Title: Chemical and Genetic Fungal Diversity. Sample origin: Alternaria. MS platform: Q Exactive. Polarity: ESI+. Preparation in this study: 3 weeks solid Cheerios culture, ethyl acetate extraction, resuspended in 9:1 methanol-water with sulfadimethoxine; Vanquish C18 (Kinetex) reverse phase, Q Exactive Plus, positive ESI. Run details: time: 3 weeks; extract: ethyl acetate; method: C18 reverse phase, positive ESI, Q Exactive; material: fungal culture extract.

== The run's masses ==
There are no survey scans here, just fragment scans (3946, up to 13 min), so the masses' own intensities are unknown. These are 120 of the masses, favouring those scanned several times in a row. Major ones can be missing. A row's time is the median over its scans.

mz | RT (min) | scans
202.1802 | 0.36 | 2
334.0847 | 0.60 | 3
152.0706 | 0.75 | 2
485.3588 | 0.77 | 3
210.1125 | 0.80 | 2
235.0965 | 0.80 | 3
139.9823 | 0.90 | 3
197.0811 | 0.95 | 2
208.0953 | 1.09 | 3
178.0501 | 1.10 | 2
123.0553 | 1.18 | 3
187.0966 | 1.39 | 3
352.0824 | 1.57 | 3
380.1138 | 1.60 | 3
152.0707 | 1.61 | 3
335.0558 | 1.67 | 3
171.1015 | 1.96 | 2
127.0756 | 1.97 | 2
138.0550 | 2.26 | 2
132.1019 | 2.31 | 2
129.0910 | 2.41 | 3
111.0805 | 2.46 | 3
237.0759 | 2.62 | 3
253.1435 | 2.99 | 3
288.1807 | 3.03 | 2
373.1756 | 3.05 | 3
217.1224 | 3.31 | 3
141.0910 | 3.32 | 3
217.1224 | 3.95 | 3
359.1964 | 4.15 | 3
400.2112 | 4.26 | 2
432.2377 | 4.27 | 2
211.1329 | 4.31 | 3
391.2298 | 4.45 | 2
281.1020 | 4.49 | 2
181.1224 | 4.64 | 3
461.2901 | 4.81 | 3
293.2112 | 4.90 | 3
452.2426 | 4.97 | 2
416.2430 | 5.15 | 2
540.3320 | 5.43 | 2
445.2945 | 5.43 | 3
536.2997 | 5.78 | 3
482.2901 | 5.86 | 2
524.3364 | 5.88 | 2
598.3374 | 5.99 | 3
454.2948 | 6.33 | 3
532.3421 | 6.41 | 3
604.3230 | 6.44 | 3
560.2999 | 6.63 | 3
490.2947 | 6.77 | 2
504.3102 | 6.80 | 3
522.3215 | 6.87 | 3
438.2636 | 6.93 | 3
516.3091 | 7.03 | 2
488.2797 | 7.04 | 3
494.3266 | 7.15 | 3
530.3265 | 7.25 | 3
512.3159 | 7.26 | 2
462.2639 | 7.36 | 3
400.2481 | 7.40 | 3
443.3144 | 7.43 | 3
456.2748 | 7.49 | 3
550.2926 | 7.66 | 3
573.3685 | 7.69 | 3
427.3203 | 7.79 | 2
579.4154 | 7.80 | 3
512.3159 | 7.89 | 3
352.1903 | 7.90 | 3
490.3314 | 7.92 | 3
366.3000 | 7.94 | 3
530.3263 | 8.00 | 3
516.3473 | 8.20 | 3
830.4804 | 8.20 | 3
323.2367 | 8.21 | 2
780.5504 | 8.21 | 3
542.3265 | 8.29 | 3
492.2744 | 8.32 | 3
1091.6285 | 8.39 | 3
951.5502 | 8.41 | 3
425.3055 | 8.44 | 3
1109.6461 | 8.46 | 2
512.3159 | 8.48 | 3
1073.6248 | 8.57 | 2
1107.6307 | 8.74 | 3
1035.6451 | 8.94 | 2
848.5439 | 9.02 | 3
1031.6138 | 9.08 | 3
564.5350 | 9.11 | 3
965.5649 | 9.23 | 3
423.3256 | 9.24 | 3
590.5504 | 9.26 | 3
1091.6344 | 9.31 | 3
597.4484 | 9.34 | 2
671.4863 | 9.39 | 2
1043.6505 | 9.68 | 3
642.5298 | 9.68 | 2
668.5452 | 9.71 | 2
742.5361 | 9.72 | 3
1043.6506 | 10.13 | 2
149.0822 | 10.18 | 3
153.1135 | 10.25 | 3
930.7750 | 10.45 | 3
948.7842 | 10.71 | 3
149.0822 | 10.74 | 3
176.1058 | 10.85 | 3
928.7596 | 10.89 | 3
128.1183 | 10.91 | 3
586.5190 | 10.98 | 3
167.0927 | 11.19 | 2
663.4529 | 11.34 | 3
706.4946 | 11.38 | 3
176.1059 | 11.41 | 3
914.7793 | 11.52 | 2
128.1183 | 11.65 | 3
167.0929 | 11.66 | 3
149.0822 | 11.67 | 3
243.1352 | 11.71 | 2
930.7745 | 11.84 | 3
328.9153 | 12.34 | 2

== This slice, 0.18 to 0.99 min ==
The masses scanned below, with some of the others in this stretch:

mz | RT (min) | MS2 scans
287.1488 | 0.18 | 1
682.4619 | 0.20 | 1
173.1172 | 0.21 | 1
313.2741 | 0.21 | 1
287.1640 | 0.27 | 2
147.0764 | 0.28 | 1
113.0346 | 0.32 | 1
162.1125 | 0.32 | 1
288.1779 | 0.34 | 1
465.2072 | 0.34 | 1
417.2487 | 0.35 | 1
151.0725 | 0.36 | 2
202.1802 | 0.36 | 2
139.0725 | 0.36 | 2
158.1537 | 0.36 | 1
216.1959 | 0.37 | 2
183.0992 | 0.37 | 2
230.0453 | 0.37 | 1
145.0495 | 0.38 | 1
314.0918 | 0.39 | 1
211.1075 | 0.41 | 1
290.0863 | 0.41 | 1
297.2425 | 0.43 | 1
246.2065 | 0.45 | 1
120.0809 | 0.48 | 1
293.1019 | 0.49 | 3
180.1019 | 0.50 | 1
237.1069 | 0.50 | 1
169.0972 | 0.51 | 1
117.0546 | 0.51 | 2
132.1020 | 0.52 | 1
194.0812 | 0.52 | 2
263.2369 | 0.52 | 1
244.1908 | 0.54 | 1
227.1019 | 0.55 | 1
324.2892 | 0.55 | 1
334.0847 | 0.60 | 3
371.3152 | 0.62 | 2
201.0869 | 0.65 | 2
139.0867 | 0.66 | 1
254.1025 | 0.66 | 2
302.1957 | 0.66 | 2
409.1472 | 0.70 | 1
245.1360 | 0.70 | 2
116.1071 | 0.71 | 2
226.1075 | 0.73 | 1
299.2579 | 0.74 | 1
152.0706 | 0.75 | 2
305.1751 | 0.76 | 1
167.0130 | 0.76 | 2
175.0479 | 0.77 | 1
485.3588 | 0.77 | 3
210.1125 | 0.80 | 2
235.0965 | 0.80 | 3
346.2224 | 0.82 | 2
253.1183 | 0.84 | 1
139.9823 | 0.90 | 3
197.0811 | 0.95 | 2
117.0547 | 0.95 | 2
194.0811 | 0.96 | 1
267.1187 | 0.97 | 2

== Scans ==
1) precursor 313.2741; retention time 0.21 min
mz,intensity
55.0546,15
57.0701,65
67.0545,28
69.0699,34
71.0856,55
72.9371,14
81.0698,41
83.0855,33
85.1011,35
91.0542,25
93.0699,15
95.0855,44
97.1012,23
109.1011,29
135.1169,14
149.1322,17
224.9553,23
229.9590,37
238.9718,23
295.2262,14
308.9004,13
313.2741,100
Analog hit: MG 22:0 | [M+H-H2O]+ | delta -84.0939 | -C6H12. 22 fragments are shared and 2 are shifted. Ion formula C19H37O3+. The formula is firmer than the structure.
Peak formulas, by exact mass:
  55.0546 C4H7+
  57.0701 C4H9+
  67.0545 C5H7+
  69.0699 C5H9+
  71.0856 C5H11+
  81.0698 C6H9+
  83.0855 C6H11+
  85.1011 C6H13+
  91.0542 C7H7+
  93.0699 C7H9+
  95.0855 C7H11+
  97.1012 C7H13+
  109.1011 C8H13+
  149.1322 C11H17+
  313.2741 C19H37O3+ precursor

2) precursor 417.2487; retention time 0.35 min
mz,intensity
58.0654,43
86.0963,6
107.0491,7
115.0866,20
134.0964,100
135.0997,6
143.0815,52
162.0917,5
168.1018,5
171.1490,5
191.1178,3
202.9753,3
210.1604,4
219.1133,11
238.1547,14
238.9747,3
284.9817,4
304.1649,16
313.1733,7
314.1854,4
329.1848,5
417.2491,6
Likely formula C22H32N4O4 ([M+H]+, ion C22H33N4O4+).
Possible structures for C22H32N4O4 [M+H]+ (probability):
  14% CC(C)CC1N=C(O)C(C)N(C)C(=O)CN=C(O)C(Cc2ccccc2)N(C)C1=O
  3% CC(C)CC1NC(=O)C(Cc2ccccc2)N(C)C(=O)CNC(=O)C(C)N(C)C1=O (in silico)
  83% something else
Peak formulas, by exact mass:
  58.0654 C3H8N+
  86.0963 C5H12N+
  107.0491 C7H7O+
  115.0866 C5H11N2O+
  134.0964 C9H12N+
  143.0815 C6H11N2O2+
  162.0917 C10H12NO+
  168.1018 C9H14NO2+
  171.1490 C9H19N2O+
  219.1133 C12H15N2O2+
  238.1547 C12H20N3O2+
  304.1649 C16H22N3O3+
  329.1848 C19H25N2O3+ loss of C3H8N2O
  417.2491 C22H33N4O4+ precursor

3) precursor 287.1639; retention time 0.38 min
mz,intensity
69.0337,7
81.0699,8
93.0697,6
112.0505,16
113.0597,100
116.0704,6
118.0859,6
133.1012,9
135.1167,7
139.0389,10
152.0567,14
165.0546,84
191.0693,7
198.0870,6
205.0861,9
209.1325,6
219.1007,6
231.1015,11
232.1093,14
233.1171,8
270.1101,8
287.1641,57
Composition C18H23O3+; not identified further.
Peak formulas, by exact mass:
  69.0337 C4H5O+
  81.0699 C6H9+
  93.0697 C7H9+
  113.0597 C6H9O2+
  139.0389 C7H7O3+
  165.0546 C9H9O3+
  191.0693 C11H11O3+ loss of C7H12
  205.0861 C12H13O3+ loss of C6H10
  209.1325 C16H17+ loss of C2H6O3
  219.1007 C13H15O3+ loss of C5H8
  231.1015 C14H15O3+ loss of C4H8
  232.1093 C14H16O3+•
  233.1171 C14H17O3+ loss of C4H6
  287.1641 C18H23O3+ precursor

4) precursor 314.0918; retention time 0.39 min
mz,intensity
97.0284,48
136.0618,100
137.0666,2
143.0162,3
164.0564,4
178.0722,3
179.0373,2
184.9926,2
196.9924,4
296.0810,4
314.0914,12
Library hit: 5'-Deoxy-5'-(methylsulfinyl)adenosine; C11H15N5O4S; [M+H]+; CS(=O)CC1OC(n2cnc3c(N)ncnc32)C(O)C1O.
Peak formulas, by exact mass:
  97.0284 C5H5O2+
  136.0618 C5H6N5+ protonated adenine
  143.0162 C6H7O2S+
  164.0564 C6H6N5O+
  178.0722 C7H8N5O+
  314.0914 C11H16N5O4S+ precursor

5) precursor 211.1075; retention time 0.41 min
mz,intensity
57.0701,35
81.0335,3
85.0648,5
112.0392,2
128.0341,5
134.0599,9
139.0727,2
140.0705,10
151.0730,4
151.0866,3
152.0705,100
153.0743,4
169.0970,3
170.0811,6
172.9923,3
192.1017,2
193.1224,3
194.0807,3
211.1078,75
Composition C10H15N2O3+; not identified further.
Possible structures for C10H14N2O3 [M+H]+ (probability):
  14% CC(=O)NCc1c(CO)cnc(C)c1O
  5% CC(=O)NCc1c(O)c(=O)cc(C)n1C
  81% something else
Peak formulas, by exact mass:
  57.0701 C4H9+
  85.0648 C5H9O+
  128.0341 C5H6NO3+ loss of C5H9N
  134.0599 C8H8NO+ loss of C2H7NO2
  140.0705 C7H10NO2+ loss of C3H5NO
  152.0705 C8H10NO2+ loss of C2H5NO
  170.0811 C8H12NO3+ loss of C2H3N
  211.1078 C10H15N2O3+ precursor

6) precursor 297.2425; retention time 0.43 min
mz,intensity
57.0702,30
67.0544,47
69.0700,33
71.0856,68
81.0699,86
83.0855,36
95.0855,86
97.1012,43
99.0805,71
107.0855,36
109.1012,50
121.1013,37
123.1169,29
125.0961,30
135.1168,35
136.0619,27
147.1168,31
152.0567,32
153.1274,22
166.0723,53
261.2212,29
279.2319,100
Composition C18H33O3+; not identified further.
Peak formulas, by exact mass:
  57.0702 C4H9+
  67.0544 C5H7+
  69.0700 C5H9+
  71.0856 C5H11+
  81.0699 C6H9+
  83.0855 C6H11+
  95.0855 C7H11+
  97.1012 C7H13+
  99.0805 C6H11O+
  107.0855 C8H11+
  109.1012 C8H13+
  123.1169 C9H15+
  125.0961 C8H13O+
  153.1274 C10H17O+
  261.2212 C18H29O+ loss of 2 H2O
  279.2319 C18H31O2+ loss of H2O

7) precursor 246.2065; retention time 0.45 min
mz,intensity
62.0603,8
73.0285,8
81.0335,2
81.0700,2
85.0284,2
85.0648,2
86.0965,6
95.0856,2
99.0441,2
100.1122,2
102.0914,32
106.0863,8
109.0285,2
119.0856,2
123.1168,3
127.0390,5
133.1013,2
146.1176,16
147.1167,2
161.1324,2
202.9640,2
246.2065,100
Composition C13H28NO3+; not identified further.
Peak formulas, by exact mass:
  62.0603 C2H8NO+
  73.0285 C3H5O2+
  81.0335 C5H5O+
  81.0700 C6H9+
  85.0284 C4H5O2+
  85.0648 C5H9O+
  86.0965 C5H12N+
  95.0856 C7H11+
  99.0441 C5H7O2+
  100.1122 C6H14N+
  102.0914 C5H12NO+
  106.0863 C4H12NO2+
  119.0856 C9H11+
  123.1168 C9H15+
  146.1176 C7H16NO2+
  161.1324 C12H17+
  246.2065 C13H28NO3+ precursor

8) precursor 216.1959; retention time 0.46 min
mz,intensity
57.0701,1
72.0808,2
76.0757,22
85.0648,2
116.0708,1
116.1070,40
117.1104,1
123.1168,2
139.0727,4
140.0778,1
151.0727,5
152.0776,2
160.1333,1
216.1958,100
Likely formula C12H25NO2 ([M+H]+, ion C12H26NO2+).
Peak formulas, by exact mass:
  72.0808 C4H10N+
  76.0757 C3H10NO+
  85.0648 C5H9O+
  116.1070 C6H14NO+
  123.1168 C9H15+
  216.1958 C12H26NO2+ precursor

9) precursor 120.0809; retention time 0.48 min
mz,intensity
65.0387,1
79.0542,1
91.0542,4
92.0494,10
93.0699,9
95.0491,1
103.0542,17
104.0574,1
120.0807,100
Composition C8H10N+; not identified further.
Peak formulas, by exact mass:
  65.0387 C5H5+ loss of C3H5N
  79.0542 C6H7+ loss of C2H3N
  91.0542 C7H7+ loss of CH3N
  92.0494 C6H6N+ loss of C2H4
  93.0699 C7H9+ loss of HCN
  103.0542 C8H7+ loss of NH3
  120.0807 C8H10N+ precursor

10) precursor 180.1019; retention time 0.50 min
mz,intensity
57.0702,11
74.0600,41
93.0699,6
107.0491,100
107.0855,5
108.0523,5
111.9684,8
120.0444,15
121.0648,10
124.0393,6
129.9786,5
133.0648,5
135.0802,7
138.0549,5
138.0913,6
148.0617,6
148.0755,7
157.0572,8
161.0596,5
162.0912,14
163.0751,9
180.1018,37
Likely formula C10H13NO2 ([M+H]+, ion C10H14NO2+).
Peak formulas, by exact mass:
  57.0702 C4H9+
  74.0600 C3H8NO+
  93.0699 C7H9+ loss of C3H5NO2
  107.0491 C7H7O+ loss of C3H7NO
  107.0855 C8H11+ loss of C2H3NO2
  120.0444 C7H6NO+ loss of C3H8O
  121.0648 C8H9O+ loss of C2H5NO
  124.0393 C6H6NO2+ loss of C4H8
  133.0648 C9H9O+ loss of CH5NO
  135.0802 C9H11O+ loss of CH3NO
  138.0549 C7H8NO2+ loss of C3H6
  138.0913 C8H12NO+ loss of C2H2O
  148.0755 C9H10NO+ loss of CH4O
  162.0912 C10H12NO+ loss of H2O
  163.0751 C10H11O2+ loss of NH3
  180.1018 C10H14NO2+ precursor

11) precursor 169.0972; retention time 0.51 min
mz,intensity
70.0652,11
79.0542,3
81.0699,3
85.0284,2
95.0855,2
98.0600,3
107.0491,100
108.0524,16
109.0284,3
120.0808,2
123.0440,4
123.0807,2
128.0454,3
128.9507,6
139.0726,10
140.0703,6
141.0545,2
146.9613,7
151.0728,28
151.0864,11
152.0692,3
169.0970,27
Composition C8H13N2O2+; not identified further.
Peak formulas, by exact mass:
  70.0652 C4H8N+ loss of C4H5NO2
  107.0491 C7H7O+ loss of CH6N2O
  140.0703 C7H10NO2+ loss of CH3N
  151.0864 C8H11N2O+ loss of H2O
  169.0970 C8H13N2O2+ precursor

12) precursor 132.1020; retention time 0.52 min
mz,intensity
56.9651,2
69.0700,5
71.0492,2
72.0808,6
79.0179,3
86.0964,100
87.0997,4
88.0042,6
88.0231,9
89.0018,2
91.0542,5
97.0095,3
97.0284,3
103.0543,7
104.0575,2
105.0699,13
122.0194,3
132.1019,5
Likely formula C6H13NO2 ([M+H]+, ion C6H14NO2+).
Possible structures for C6H13NO2 [M+H]+ (probability):
  48% Leucine, CC(C)CC(N)C(=O)O
  8% Isoleucine, CCC(C)C(N)C(=O)O
  3% Norleucine, CCCCC(N)C(=O)O
  41% something else
Peak formulas, by exact mass:
  69.0700 C5H9+ loss of CH5NO2
  72.0808 C4H10N+ loss of C2H4O2
  86.0964 C5H12N+ loss of CH2O2
  132.1019 C6H14NO2+ precursor

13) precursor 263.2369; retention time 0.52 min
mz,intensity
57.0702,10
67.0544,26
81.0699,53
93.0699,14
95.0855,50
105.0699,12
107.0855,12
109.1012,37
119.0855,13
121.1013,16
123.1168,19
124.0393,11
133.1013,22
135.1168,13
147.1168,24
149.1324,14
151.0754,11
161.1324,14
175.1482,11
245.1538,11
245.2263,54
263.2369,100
Composition C18H31O+; not identified further.
Peak formulas, by exact mass:
  57.0702 C4H9+
  67.0544 C5H7+
  81.0699 C6H9+
  93.0699 C7H9+
  95.0855 C7H11+
  105.0699 C8H9+
  107.0855 C8H11+
  109.1012 C8H13+
  119.0855 C9H11+
  123.1168 C9H15+
  149.1324 C11H17+
  161.1324 C12H17+
  175.1482 C13H19+ loss of C5H12O
  245.2263 C18H29+ loss of H2O
  263.2369 C18H31O+ precursor

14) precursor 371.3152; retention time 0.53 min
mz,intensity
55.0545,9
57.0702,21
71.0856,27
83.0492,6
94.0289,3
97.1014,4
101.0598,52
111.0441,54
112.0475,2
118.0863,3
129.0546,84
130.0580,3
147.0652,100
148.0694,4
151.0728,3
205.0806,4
Neutral formula C22H42O4 ([M+H]+); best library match Di(2-ethylhexyl) adipate, SMILES C(CCC(=O)OCC(CC)CCCC)CC(=O)OCC(CC)CCCC.
Peak formulas, by exact mass:
  55.0545 C4H7+
  57.0702 C4H9+ from *CCCC
  71.0856 C5H11+
  83.0492 C5H7O+
  101.0598 C5H9O2+
  111.0441 C6H7O2+
  129.0546 C6H9O3+
  147.0652 C6H11O4+

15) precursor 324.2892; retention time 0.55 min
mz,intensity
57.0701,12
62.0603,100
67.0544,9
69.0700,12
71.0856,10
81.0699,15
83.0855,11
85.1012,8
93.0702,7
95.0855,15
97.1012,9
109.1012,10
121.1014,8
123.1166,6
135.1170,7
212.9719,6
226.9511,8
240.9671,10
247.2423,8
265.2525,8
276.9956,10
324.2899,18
Fragments are those of a N-acylethanolamine. Mass fits NAE 18:2, C20H37NO2, as [M+H]+.
Peak formulas, by exact mass:
  57.0701 C4H9+
  62.0603 C2H8NO+
  67.0544 C5H7+
  69.0700 C5H9+
  71.0856 C5H11+
  81.0699 C6H9+
  83.0855 C6H11+
  85.1012 C6H13+
  93.0702 C7H9+
  95.0855 C7H11+
  97.1012 C7H13+
  109.1012 C8H13+
  123.1166 C9H15+
  247.2423 C18H31+ loss of C2H7NO2
  265.2525 C18H33O+ loss of C2H5NO
  324.2899 C20H38NO2+ precursor

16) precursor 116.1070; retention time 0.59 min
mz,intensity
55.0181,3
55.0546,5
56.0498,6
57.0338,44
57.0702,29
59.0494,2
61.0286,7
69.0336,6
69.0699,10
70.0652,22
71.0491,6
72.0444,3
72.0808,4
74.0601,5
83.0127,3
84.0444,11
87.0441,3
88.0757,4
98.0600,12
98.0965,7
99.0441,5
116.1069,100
Composition C6H14NO+; not identified further. May be an in-source fragment.
Peak formulas, by exact mass:
  55.0181 C3H3O+
  55.0546 C4H7+ loss of C2H7NO
  56.0498 C3H6N+ loss of C3H8O
  57.0338 C3H5O+ loss of C3H9N
  57.0702 C4H9+ loss of C2H5NO
  59.0494 C3H7O+ loss of C3H7N
  69.0699 C5H9+ loss of CH5NO
  70.0652 C4H8N+ loss of C2H6O
  71.0491 C4H7O+ loss of C2H7N
  72.0444 C3H6NO+ loss of C3H8
  72.0808 C4H10N+ loss of C2H4O
  74.0601 C3H8NO+ loss of C3H6
  88.0757 C4H10NO+ loss of C2H4
  98.0965 C6H12N+ loss of H2O
  116.1069 C6H14NO+ precursor

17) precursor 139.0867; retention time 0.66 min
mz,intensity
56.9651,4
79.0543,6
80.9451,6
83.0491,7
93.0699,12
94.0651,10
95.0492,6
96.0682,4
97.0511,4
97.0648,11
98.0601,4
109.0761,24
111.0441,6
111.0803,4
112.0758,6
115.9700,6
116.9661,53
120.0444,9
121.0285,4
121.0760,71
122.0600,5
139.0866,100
Composition C7H11N2O+; not identified further.
Peak formulas, by exact mass:
  79.0543 C6H7+ loss of CH4N2O
  83.0491 C5H7O+ loss of C2H4N2
  94.0651 C6H8N+ loss of CH3NO
  95.0492 C6H7O+ loss of CH4N2
  97.0648 C6H9O+ loss of CH2N2
  98.0601 C5H8NO+ loss of C2H3N
  109.0761 C6H9N2+ loss of CH2O
  112.0758 C6H10NO+ loss of HCN
  121.0760 C7H9N2+ loss of H2O
  122.0600 C7H8NO+ loss of NH3
  139.0866 C7H11N2O+ precursor

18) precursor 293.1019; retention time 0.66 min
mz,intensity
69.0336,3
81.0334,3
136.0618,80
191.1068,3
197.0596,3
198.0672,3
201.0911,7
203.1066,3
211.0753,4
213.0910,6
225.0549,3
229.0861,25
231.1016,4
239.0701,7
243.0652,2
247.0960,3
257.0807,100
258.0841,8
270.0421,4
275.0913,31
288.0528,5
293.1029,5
Composition C15H17O6+; not identified further.
Peak formulas, by exact mass:
  201.0911 C13H13O2+ loss of C2H4O4
  211.0753 C14H11O2+
  213.0910 C14H13O2+ loss of CH4O4
  229.0861 C14H13O3+ loss of CH2O2 + H2O
  231.1016 C14H15O3+ loss of CH2O3
  239.0701 C15H11O3+ loss of 3 H2O
  257.0807 C15H13O4+ loss of 2 H2O
  275.0913 C15H15O5+ loss of H2O
  293.1029 C15H17O6+ precursor

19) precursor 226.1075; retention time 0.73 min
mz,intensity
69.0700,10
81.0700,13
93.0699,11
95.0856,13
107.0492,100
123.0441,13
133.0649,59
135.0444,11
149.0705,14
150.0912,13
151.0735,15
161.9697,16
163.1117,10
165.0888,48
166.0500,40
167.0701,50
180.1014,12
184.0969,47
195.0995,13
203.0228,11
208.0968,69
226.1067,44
Composition C11H16NO4+; not identified further.
Peak formulas, by exact mass:
  69.0700 C5H9+
  81.0700 C6H9+
  93.0699 C7H9+
  95.0856 C7H11+
  107.0492 C7H7O+
  123.0441 C7H7O2+
  133.0649 C9H9O+ loss of C2H7NO3
  135.0444 C8H7O2+ loss of C3H9NO2
  150.0912 C9H12NO+ loss of C2H4O3
  166.0500 C8H8NO3+ loss of C3H8O
  167.0701 C9H11O3+ loss of C2H5NO
  180.1014 C10H14NO2+ loss of CH2O2
  184.0969 C9H14NO3+ loss of C2H2O
  208.0968 C11H14NO3+ loss of H2O
  226.1067 C11H16NO4+ precursor

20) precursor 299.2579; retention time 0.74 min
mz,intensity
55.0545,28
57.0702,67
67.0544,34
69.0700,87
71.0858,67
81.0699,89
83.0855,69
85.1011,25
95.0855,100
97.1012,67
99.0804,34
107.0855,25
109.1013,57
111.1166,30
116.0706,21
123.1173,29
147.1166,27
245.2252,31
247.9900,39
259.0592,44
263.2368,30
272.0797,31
Precursor ion composition C18H35O3+; no structure assigned.
Peak formulas, by exact mass:
  55.0545 C4H7+
  57.0702 C4H9+
  67.0544 C5H7+
  69.0700 C5H9+
  71.0858 C5H11+
  81.0699 C6H9+
  83.0855 C6H11+
  85.1011 C6H13+
  95.0855 C7H11+
  97.1012 C7H13+
  99.0804 C6H11O+
  107.0855 C8H11+
  109.1013 C8H13+
  111.1166 C8H15+
  123.1173 C9H15+
  263.2368 C18H31O+ loss of 2 H2O

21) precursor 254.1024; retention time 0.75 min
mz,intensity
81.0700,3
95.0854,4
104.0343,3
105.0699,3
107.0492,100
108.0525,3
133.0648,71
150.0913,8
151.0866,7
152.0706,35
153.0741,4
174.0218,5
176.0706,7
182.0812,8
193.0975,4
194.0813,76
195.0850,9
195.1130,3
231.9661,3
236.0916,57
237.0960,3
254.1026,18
Likely formula C12H15NO5 ([M+H]+, ion C12H16NO5+).
Peak formulas, by exact mass:
  107.0492 C7H7O+
  133.0648 C9H9O+
  150.0913 C9H12NO+
  152.0706 C8H10NO2+
  176.0706 C10H10NO2+ loss of C2H6O3
  182.0812 C9H12NO3+ loss of C3H4O2
  194.0813 C10H12NO3+ loss of C2H4O2
  236.0916 C12H14NO4+ loss of H2O
  254.1026 C12H16NO5+ precursor

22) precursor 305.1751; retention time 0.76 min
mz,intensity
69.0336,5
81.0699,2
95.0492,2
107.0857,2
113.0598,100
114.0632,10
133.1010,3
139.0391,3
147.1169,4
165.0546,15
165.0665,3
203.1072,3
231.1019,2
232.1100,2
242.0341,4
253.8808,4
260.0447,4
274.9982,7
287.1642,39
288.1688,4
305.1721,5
Composition C18H25O4+; not identified further.
Peak formulas, by exact mass:
  69.0336 C4H5O+
  113.0598 C6H9O2+
  165.0546 C9H9O3+
  287.1642 C18H23O3+ loss of H2O
  305.1721 C18H25O4+ precursor

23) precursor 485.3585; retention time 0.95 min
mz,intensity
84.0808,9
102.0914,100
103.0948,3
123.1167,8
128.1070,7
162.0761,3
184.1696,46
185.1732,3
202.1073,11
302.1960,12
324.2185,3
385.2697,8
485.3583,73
Likely formula C26H48N2O6 ([M+H]+, ion C26H49N2O6+).
Possible structures for C26H48N2O6 [M+H]+ (probability):
  49% CC1(C)CC(OC(=O)CCC(=O)OC2CC(C)(C)N(CCO)C(C)(C)C2)CC(C)(C)N1CCO
  5% CCON1C(C)(C)CC(OC(=O)CCC(=O)OC2CC(C)(C)N(OCC)C(C)(C)C2)CC1(C)C
  46% something else
Peak formulas, by exact mass:
  84.0808 C5H10N+
  102.0914 C5H12NO+
  123.1167 C9H15+
  128.1070 C7H14NO+
  184.1696 C11H22NO+
  202.1073 C9H16NO4+
  302.1960 C15H28NO5+
  385.2697 C20H37N2O5+
  485.3583 C26H49N2O6+ precursor

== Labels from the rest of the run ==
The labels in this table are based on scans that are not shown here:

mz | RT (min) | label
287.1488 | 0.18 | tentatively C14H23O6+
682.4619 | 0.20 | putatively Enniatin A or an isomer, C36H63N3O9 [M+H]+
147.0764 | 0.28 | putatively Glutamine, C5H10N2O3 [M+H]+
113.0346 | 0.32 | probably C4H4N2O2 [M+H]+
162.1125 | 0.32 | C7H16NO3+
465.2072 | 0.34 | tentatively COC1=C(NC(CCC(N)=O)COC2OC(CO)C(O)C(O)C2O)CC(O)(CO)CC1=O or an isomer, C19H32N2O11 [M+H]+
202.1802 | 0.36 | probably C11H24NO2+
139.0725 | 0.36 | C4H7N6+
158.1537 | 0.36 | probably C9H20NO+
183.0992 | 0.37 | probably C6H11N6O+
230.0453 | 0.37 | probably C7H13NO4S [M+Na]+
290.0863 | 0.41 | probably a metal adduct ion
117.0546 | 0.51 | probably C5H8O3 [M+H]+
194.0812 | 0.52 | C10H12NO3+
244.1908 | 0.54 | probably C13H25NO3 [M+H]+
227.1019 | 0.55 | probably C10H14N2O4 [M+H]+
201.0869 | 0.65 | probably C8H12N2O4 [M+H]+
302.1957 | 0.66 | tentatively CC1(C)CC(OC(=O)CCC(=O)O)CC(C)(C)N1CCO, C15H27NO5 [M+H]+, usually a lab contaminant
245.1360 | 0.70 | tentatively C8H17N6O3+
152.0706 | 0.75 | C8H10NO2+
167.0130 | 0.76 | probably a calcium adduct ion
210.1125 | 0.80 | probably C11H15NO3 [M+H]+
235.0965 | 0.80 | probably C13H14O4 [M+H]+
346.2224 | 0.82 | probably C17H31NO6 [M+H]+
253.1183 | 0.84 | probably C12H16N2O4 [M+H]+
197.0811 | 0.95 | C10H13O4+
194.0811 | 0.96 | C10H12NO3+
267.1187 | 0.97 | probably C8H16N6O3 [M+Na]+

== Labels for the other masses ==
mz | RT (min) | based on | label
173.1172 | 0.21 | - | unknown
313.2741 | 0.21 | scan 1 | C19H37O3+
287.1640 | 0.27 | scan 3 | C18H23O3+
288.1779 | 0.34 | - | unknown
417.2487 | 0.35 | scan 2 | probably C22H32N4O4 [M+H]+
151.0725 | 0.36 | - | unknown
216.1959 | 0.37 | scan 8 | probably C12H25NO2 [M+H]+
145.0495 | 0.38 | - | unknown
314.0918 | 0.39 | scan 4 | putatively 5'-Deoxy-5'-(methylsulfinyl)adenosine, C11H15N5O4S [M+H]+
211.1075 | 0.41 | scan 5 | C10H15N2O3+
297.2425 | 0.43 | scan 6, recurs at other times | C18H33O3+ (perhaps background, or a peak's tail)
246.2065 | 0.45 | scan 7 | C13H28NO3+
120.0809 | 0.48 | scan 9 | C8H10N+
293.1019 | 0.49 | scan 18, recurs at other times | C15H17O6+ (perhaps background, or a peak's tail)
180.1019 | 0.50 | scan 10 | probably C10H13NO2 [M+H]+
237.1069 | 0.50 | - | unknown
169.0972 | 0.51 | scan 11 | C8H13N2O2+
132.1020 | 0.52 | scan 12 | probably C6H13NO2 [M+H]+
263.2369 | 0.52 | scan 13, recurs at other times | C18H31O+ (perhaps background, or a peak's tail)
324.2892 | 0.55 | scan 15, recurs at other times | NAE 18:2, C20H37NO2 [M+H]+ (perhaps background, or a peak's tail)
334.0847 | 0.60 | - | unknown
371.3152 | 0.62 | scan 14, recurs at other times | putatively Di(2-ethylhexyl) adipate, C22H42O4 [M+H]+, usually a lab contaminant (perhaps background, or a peak's tail)
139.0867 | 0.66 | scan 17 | C7H11N2O+
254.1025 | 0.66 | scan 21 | probably C12H15NO5 [M+H]+
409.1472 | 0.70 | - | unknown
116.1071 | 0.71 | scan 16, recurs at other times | C6H14NO+ (perhaps background, or a peak's tail)
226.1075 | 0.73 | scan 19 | C11H16NO4+
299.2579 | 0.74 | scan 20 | C18H35O3+
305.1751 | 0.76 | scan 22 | C18H25O4+
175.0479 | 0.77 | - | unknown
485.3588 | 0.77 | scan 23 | probably C26H48N2O6 [M+H]+
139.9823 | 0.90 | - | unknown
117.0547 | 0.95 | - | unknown